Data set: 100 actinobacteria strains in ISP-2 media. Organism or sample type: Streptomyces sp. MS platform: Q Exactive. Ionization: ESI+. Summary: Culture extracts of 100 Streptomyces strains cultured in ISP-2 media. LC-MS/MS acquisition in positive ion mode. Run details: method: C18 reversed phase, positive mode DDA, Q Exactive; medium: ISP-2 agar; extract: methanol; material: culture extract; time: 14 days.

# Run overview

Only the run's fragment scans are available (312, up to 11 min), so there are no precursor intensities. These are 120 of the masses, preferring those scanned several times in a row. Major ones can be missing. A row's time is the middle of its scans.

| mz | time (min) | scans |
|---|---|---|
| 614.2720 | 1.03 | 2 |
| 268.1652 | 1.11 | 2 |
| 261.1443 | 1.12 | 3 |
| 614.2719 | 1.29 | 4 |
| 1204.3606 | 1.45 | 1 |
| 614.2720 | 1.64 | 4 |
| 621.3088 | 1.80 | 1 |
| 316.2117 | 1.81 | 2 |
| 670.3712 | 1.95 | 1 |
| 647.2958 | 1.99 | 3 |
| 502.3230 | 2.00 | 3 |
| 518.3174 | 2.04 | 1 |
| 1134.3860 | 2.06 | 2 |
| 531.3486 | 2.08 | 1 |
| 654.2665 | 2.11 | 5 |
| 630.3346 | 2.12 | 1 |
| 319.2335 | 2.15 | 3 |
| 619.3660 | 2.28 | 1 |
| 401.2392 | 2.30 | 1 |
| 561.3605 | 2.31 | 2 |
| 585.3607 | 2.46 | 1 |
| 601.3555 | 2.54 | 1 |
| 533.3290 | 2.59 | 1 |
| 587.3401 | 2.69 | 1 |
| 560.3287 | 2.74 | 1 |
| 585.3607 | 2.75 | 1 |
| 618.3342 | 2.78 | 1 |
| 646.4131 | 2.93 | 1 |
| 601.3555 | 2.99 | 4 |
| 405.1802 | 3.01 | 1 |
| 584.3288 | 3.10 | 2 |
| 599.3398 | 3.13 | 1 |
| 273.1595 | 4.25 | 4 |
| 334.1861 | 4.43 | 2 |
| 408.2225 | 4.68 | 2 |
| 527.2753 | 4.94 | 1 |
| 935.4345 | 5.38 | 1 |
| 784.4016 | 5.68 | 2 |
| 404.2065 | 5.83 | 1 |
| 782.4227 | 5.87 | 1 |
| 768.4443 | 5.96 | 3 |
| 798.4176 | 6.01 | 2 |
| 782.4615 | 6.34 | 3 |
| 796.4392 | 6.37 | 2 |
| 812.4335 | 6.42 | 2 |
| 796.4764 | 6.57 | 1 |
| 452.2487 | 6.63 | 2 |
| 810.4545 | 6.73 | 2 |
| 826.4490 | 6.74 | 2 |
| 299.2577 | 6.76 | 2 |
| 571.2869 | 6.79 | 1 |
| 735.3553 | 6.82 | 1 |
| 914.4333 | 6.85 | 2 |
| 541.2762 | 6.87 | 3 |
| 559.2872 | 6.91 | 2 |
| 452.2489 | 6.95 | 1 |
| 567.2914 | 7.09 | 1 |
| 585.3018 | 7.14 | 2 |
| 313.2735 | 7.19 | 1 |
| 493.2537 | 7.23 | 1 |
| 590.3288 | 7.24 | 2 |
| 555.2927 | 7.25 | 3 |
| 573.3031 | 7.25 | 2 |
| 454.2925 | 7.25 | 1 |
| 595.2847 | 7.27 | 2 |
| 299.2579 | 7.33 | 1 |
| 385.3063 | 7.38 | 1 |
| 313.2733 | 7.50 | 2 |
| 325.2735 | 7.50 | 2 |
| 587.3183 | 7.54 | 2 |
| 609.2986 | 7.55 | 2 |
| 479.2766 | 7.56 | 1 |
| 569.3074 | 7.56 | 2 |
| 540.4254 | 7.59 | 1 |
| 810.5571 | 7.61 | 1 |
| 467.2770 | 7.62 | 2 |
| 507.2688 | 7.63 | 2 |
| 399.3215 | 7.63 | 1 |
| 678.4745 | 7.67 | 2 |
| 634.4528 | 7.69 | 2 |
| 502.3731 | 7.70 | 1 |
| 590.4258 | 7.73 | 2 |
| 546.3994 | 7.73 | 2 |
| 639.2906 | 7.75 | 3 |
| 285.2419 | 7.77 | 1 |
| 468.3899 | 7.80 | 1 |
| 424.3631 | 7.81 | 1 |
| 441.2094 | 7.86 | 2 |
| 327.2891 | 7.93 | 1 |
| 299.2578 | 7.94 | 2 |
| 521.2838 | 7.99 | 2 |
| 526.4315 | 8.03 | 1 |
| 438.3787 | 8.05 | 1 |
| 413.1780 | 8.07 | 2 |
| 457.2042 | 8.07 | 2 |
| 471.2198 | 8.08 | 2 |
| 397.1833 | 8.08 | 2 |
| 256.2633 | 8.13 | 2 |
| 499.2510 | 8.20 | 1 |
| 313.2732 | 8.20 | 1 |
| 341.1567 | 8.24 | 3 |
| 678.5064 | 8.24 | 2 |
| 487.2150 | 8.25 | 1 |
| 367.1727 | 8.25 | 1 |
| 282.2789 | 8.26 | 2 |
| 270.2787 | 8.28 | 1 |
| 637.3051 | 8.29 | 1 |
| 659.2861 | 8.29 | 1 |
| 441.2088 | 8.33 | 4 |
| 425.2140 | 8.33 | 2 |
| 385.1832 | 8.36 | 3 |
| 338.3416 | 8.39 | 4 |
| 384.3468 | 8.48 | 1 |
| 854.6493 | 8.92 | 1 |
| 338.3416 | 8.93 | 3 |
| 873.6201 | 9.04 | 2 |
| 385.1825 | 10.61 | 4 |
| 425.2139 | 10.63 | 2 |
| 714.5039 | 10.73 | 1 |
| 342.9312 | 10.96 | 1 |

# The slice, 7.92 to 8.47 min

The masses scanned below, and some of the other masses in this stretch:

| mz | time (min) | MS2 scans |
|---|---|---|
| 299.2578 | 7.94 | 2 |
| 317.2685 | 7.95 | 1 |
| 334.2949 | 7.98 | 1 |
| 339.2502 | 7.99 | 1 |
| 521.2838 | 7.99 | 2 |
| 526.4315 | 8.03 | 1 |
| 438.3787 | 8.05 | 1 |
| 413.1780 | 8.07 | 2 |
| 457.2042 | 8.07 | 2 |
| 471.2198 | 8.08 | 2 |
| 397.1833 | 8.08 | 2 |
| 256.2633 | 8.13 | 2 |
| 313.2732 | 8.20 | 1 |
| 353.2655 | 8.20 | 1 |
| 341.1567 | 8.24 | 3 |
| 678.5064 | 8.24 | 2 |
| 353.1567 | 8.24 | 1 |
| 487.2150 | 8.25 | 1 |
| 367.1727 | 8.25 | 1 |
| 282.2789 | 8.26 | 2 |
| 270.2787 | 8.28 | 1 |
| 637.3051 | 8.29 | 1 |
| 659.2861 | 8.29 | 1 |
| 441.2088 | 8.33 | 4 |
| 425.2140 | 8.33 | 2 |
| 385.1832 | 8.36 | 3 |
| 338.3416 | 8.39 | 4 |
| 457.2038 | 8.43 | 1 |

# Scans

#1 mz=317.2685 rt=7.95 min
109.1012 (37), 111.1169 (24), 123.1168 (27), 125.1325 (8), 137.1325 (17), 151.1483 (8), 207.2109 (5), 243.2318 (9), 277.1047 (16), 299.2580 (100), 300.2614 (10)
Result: Ion C18H37O4+, likely [M+H]+ of C18H36O4; structure open. Likely class: Glycerolipids.
Peak assignments: 109.1012 = C8H13+; 111.1169 = C8H15+; 123.1168 = C9H15+; 125.1325 = C9H17+; 137.1325 = C10H17+; 151.1483 = C11H19+; 207.2109 = C15H27+; 243.2318 = C15H31O2+ loss of C3H6O2; 299.2580 = C18H35O3+ loss of H2O

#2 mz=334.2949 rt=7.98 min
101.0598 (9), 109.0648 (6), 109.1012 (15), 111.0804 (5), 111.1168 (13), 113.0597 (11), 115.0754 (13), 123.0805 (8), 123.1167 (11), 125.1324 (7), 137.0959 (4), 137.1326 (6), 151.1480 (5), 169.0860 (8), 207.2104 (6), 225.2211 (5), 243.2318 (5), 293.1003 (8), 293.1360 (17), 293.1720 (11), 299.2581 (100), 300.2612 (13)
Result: Comes out with scan 1, and together they fit one molecule, C18H36O4, as [M+H]+ there and [M+NH4]+ here. Tentatively the lipid MG 15:0 (C18H36O4, [M+NH4]+).
Peak assignments: 101.0598 = C5H9O2+; 109.0648 = C7H9O+; 109.1012 = C8H13+; 111.0804 = C7H11O+; 111.1168 = C8H15+; 113.0597 = C6H9O2+; 115.0754 = C6H11O2+; 123.1167 = C9H15+; 125.1324 = C9H17+; 137.0959 = C9H13O+; 137.1326 = C10H17+; 151.1480 = C11H19+; 207.2104 = C15H27+; 225.2211 = C15H29O+; 243.2318 = C15H31O2+ loss of C3H9NO2; 299.2581 = C18H35O3+ loss of H2O + NH3

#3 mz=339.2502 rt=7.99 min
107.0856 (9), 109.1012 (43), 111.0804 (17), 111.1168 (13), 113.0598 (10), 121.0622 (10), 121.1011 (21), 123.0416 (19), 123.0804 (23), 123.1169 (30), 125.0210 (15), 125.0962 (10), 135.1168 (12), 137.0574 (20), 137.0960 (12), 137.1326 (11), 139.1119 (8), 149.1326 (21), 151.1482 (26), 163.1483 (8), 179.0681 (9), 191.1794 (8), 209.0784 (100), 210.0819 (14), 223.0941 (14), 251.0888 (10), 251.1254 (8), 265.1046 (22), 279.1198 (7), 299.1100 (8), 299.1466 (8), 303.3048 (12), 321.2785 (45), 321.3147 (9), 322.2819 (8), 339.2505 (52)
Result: Comes out with scan 2, and the two masses fit one molecule, C18H36O4, as [M+NH4]+ there and [M+Na]+ here. That would make the ion C18H36NaO4+.
Peak assignments: 107.0856 = C8H11+; 109.1012 = C8H13+; 111.0804 = C7H11O+; 111.1168 = C8H15+; 113.0598 = C6H9O2+; 121.0622 = C6H10NaO+; 121.1011 = C9H13+; 123.0416 = C5H8NaO2+; 123.1169 = C9H15+; 125.0210 = C4H6NaO3+; 125.0962 = C8H13O+; 135.1168 = C10H15+; 137.0574 = C6H10NaO2+; 137.0960 = C9H13O+; 137.1326 = C10H17+; 139.1119 = C9H15O+; 149.1326 = C11H17+; 151.1482 = C11H19+; 163.1483 = C12H19+; 339.2505 = C18H36NaO4+ precursor

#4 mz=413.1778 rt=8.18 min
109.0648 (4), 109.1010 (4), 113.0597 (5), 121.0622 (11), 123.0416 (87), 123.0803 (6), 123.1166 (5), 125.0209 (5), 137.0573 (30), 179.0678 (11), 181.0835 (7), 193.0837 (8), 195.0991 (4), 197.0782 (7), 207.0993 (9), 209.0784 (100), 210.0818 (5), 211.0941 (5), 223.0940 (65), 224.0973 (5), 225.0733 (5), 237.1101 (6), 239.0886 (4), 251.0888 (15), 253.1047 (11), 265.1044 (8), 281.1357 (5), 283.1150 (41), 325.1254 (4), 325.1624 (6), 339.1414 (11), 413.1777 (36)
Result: Ion C18H30NaO9+, likely [M+Na]+ of C18H30O9; structure open.
Peak assignments: 109.0648 = C7H9O+; 109.1010 = C8H13+; 113.0597 = C6H9O2+; 121.0622 = C6H10NaO+; 123.0416 = C5H8NaO2+; 123.1166 = C9H15+; 125.0209 = C4H6NaO3+; 137.0573 = C6H10NaO2+; 179.0678 = C8H12NaO3+; 181.0835 = C8H14NaO3+; 193.0837 = C9H14NaO3+; 195.0991 = C9H16NaO3+; 197.0782 = C8H14NaO4+; 207.0993 = C10H16NaO3+; 209.0784 = C9H14NaO4+; 211.0941 = C9H16NaO4+; 223.0940 = C10H16NaO4+; 225.0733 = C9H14NaO5+; 237.1101 = C11H18NaO4+; 239.0886 = C10H16NaO5+; 251.0888 = C11H16NaO5+; 253.1047 = C11H18NaO5+; 265.1044 = C12H18NaO5+; 281.1357 = C13H22NaO5+; 283.1150 = C12H20NaO6+; 325.1254 = C14H22NaO7+ loss of C4H8O2; 325.1624 = C15H26NaO6+ loss of C3H4O3; 339.1414 = C15H24NaO7+ loss of C3H6O2; 413.1777 = C18H30NaO9+ precursor

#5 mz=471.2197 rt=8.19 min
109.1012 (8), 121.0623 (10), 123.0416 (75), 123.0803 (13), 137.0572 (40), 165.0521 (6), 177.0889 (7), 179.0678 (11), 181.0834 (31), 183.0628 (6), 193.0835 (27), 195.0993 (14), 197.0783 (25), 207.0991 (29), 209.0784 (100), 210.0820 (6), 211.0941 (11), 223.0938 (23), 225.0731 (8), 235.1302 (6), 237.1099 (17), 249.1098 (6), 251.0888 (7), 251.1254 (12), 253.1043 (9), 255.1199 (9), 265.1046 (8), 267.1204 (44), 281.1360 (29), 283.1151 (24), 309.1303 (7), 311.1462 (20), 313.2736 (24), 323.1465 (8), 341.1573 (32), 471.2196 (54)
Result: Low-mass fragments fit 109.1012 C8H13+. Ranked ion formulas (unconfirmed): C21H36NaO10+, score 0.34.

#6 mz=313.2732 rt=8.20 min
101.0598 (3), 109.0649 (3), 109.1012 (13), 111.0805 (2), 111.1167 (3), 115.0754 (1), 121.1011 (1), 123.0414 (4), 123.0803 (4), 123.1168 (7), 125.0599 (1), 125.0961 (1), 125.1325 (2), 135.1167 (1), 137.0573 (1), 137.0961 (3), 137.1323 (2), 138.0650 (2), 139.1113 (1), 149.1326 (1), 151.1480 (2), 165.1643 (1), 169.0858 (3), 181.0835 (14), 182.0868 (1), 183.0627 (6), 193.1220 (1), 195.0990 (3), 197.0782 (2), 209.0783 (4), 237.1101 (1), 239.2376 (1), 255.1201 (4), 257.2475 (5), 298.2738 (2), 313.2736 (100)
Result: The ion is C19H37O3+.
Peak assignments: 101.0598 = C5H9O2+; 109.0649 = C7H9O+; 109.1012 = C8H13+; 111.0805 = C7H11O+; 111.1167 = C8H15+; 115.0754 = C6H11O2+; 121.1011 = C9H13+; 123.1168 = C9H15+; 125.0599 = C7H9O2+; 125.0961 = C8H13O+; 125.1325 = C9H17+; 135.1167 = C10H15+; 137.0961 = C9H13O+; 137.1323 = C10H17+; 139.1113 = C9H15O+; 149.1326 = C11H17+; 151.1480 = C11H19+; 165.1643 = C12H21+; 239.2376 = C16H31O+ loss of C3H6O2; 257.2475 = C16H33O2+ loss of C3H4O; 313.2736 = C19H37O3+ precursor

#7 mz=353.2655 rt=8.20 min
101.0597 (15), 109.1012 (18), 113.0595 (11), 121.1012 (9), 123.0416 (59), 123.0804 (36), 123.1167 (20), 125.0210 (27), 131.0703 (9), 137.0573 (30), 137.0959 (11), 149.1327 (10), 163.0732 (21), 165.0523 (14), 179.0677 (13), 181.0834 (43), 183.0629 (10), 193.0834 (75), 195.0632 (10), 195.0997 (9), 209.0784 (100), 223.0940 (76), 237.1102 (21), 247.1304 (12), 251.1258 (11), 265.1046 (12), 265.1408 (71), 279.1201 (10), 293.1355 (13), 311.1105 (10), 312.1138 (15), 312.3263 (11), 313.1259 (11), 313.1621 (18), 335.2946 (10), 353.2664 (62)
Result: Low-mass fragments fit 149.1327 C11H17+, 131.0703 C6H11O3+, 123.1167 C9H15+, 121.1012 C9H13+, 109.1012 C8H13+, 101.0597 C5H9O2+.

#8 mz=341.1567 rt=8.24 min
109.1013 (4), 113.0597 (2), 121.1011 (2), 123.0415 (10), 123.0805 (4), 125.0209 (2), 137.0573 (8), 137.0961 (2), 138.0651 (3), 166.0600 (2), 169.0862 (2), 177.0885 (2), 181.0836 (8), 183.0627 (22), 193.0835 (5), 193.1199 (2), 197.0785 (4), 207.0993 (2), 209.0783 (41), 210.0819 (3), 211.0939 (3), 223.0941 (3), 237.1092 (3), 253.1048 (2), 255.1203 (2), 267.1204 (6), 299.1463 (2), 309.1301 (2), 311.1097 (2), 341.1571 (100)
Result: Ion C15H26NaO7+, likely [M+Na]+ of C15H26O7; structure open. A better scan would help confirm this.
Peak assignments: 109.1013 = C8H13+; 113.0597 = C6H9O2+; 121.1011 = C9H13+; 123.0415 = C5H8NaO2+; 125.0209 = C4H6NaO3+; 137.0573 = C6H10NaO2+; 137.0961 = C9H13O+; 169.0862 = C9H13O3+; 177.0885 = C9H14NaO2+; 181.0836 = C8H14NaO3+; 183.0627 = C7H12NaO4+; 193.0835 = C9H14NaO3+; 193.1199 = C10H18NaO2+; 197.0785 = C8H14NaO4+; 207.0993 = C10H16NaO3+; 209.0783 = C9H14NaO4+; 211.0939 = C9H16NaO4+; 223.0941 = C10H16NaO4+; 237.1092 = C11H18NaO4+; 253.1048 = C11H18NaO5+ loss of C4H8O2; 255.1203 = C11H20NaO5+ loss of C4H6O2; 267.1204 = C12H20NaO5+ loss of C3H6O2; 299.1463 = C13H24NaO6+ loss of C2H2O; 309.1301 = C14H22NaO6+ loss of CH4O; 311.1097 = C13H20NaO7+ loss of C2H6; 341.1571 = C15H26NaO7+ precursor

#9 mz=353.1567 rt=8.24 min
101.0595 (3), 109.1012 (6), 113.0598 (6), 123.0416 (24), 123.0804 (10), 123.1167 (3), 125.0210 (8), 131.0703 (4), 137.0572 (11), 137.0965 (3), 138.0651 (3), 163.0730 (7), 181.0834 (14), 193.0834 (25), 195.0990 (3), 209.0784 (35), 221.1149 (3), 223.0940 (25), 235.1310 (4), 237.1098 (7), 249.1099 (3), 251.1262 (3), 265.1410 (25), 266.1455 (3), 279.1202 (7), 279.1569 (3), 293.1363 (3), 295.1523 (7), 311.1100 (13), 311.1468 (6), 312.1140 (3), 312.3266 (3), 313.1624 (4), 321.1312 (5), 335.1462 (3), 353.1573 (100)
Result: Ion C16H26NaO7+, likely [M+Na]+ of C16H26O7; structure open.
Peak assignments: 101.0595 = C5H9O2+; 109.1012 = C8H13+; 113.0598 = C6H9O2+; 123.0416 = C5H8NaO2+; 123.1167 = C9H15+; 125.0210 = C4H6NaO3+; 131.0703 = C6H11O3+; 137.0572 = C6H10NaO2+; 137.0965 = C9H13O+; 163.0730 = C8H12NaO2+; 181.0834 = C8H14NaO3+; 193.0834 = C9H14NaO3+; 195.0990 = C9H16NaO3+; 209.0784 = C9H14NaO4+; 221.1149 = C11H18NaO3+; 223.0940 = C10H16NaO4+; 235.1310 = C12H20NaO3+; 237.1098 = C11H18NaO4+; 249.1099 = C12H18NaO4+; 251.1262 = C12H20NaO4+; 265.1410 = C13H22NaO4+ loss of C3H4O3; 279.1202 = C13H20NaO5+ loss of C3H6O2; 279.1569 = C14H24NaO4+ loss of C2H2O3; 293.1363 = C14H22NaO5+ loss of C2H4O2; 311.1100 = C13H20NaO7+ loss of C3H6; 311.1468 = C14H24NaO6+ loss of C2H2O; 321.1312 = C15H22NaO6+ loss of CH4O; 335.1462 = C16H24NaO6+ loss of H2O; 353.1573 = C16H26NaO7+ precursor

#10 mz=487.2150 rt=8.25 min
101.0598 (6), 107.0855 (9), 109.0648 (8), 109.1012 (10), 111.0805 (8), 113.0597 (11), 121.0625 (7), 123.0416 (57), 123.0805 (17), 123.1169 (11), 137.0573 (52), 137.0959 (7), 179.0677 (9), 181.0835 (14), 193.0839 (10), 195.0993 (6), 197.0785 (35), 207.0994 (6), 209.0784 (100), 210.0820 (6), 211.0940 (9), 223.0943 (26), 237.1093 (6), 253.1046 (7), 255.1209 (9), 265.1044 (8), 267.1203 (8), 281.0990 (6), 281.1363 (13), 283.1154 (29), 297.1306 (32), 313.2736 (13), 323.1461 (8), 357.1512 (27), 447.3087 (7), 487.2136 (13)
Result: Low-mass fragments fit 123.1169 C9H15+, 111.0805 C7H11O+, 109.1012 C8H13+, 109.0648 C7H9O+, 107.0855 C8H11+, 101.0598 C5H9O2+. Ranked ion formulas (unconfirmed): C21H36NaO11+, score 0.47.

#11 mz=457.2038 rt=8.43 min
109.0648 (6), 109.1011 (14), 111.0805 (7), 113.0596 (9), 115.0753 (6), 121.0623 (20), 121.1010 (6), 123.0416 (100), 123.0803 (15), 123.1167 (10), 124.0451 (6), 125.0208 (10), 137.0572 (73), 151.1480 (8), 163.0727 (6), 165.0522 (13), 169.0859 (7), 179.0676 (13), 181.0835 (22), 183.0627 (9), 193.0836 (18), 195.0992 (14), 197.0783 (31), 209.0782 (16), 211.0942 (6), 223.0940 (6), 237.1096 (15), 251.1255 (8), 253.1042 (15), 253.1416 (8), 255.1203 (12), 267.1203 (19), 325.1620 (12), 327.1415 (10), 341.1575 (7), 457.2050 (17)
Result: Ion C20H34NaO10+, likely [M+Na]+ of C20H34O10; structure open.
Peak assignments: 109.0648 = C7H9O+; 109.1011 = C8H13+; 111.0805 = C7H11O+; 113.0596 = C6H9O2+; 115.0753 = C6H11O2+; 121.0623 = C6H10NaO+; 121.1010 = C9H13+; 123.0416 = C5H8NaO2+; 123.1167 = C9H15+; 125.0208 = C4H6NaO3+; 137.0572 = C6H10NaO2+; 151.1480 = C11H19+; 163.0727 = C8H12NaO2+; 165.0522 = C7H10NaO3+; 169.0859 = C9H13O3+; 179.0676 = C8H12NaO3+; 181.0835 = C8H14NaO3+; 183.0627 = C7H12NaO4+; 193.0836 = C9H14NaO3+; 195.0992 = C9H16NaO3+; 197.0783 = C8H14NaO4+; 209.0782 = C9H14NaO4+; 211.0942 = C9H16NaO4+; 223.0940 = C10H16NaO4+; 237.1096 = C11H18NaO4+; 251.1255 = C12H20NaO4+; 253.1042 = C11H18NaO5+; 253.1416 = C12H22NaO4+; 255.1203 = C11H20NaO5+; 267.1203 = C12H20NaO5+; 325.1620 = C15H26NaO6+; 327.1415 = C14H24NaO7+; 457.2050 = C20H34NaO10+ precursor

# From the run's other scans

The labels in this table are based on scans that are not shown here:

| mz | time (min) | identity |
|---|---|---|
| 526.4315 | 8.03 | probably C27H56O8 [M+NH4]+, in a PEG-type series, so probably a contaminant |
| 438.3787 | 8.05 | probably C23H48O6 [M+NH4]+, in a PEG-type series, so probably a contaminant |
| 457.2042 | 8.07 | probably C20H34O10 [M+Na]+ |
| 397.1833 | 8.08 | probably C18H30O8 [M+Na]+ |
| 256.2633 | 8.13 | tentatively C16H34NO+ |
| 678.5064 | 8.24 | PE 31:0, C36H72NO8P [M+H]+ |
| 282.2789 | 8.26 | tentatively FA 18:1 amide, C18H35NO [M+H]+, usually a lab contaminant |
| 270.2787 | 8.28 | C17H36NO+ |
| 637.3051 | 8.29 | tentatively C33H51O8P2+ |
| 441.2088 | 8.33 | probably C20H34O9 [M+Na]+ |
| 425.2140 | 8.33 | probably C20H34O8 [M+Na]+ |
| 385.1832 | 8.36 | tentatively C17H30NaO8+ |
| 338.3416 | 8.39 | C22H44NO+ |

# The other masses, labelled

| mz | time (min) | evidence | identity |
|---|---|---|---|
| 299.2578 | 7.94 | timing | probably [M+H-H2O]+ of the molecule that gives 334.2949 (tentatively MG 15:0) |
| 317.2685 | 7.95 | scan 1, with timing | probably [M+H]+ of the molecule that gives 334.2949 (tentatively MG 15:0) |
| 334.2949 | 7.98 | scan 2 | tentatively MG 15:0, C18H36O4 [M+NH4]+ |
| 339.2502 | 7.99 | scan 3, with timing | probably [M+Na]+ of the molecule that gives 334.2949 (tentatively MG 15:0) |
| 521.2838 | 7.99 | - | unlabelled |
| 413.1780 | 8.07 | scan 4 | probably C18H30O9 [M+Na]+ |
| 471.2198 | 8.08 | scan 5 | unlabelled |
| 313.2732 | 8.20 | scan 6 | C19H37O3+ |
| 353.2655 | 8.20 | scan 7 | unlabelled |
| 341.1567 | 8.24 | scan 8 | probably C15H26O7 [M+Na]+ |
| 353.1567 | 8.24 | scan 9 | probably C16H26O7 [M+Na]+ |
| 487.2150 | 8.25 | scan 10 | unlabelled |
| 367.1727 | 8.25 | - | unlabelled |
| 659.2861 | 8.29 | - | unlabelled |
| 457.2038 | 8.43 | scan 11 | probably C20H34O10 [M+Na]+ |

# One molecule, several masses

- At 7.98 min, 4 masses probably come from one molecule, tentatively MG 15:0 (C18H36O4): 334.2949 [M+NH4]+, 317.2685 [M+H]+, 339.2502 [M+Na]+ and 299.2578 [M+H-H2O]+.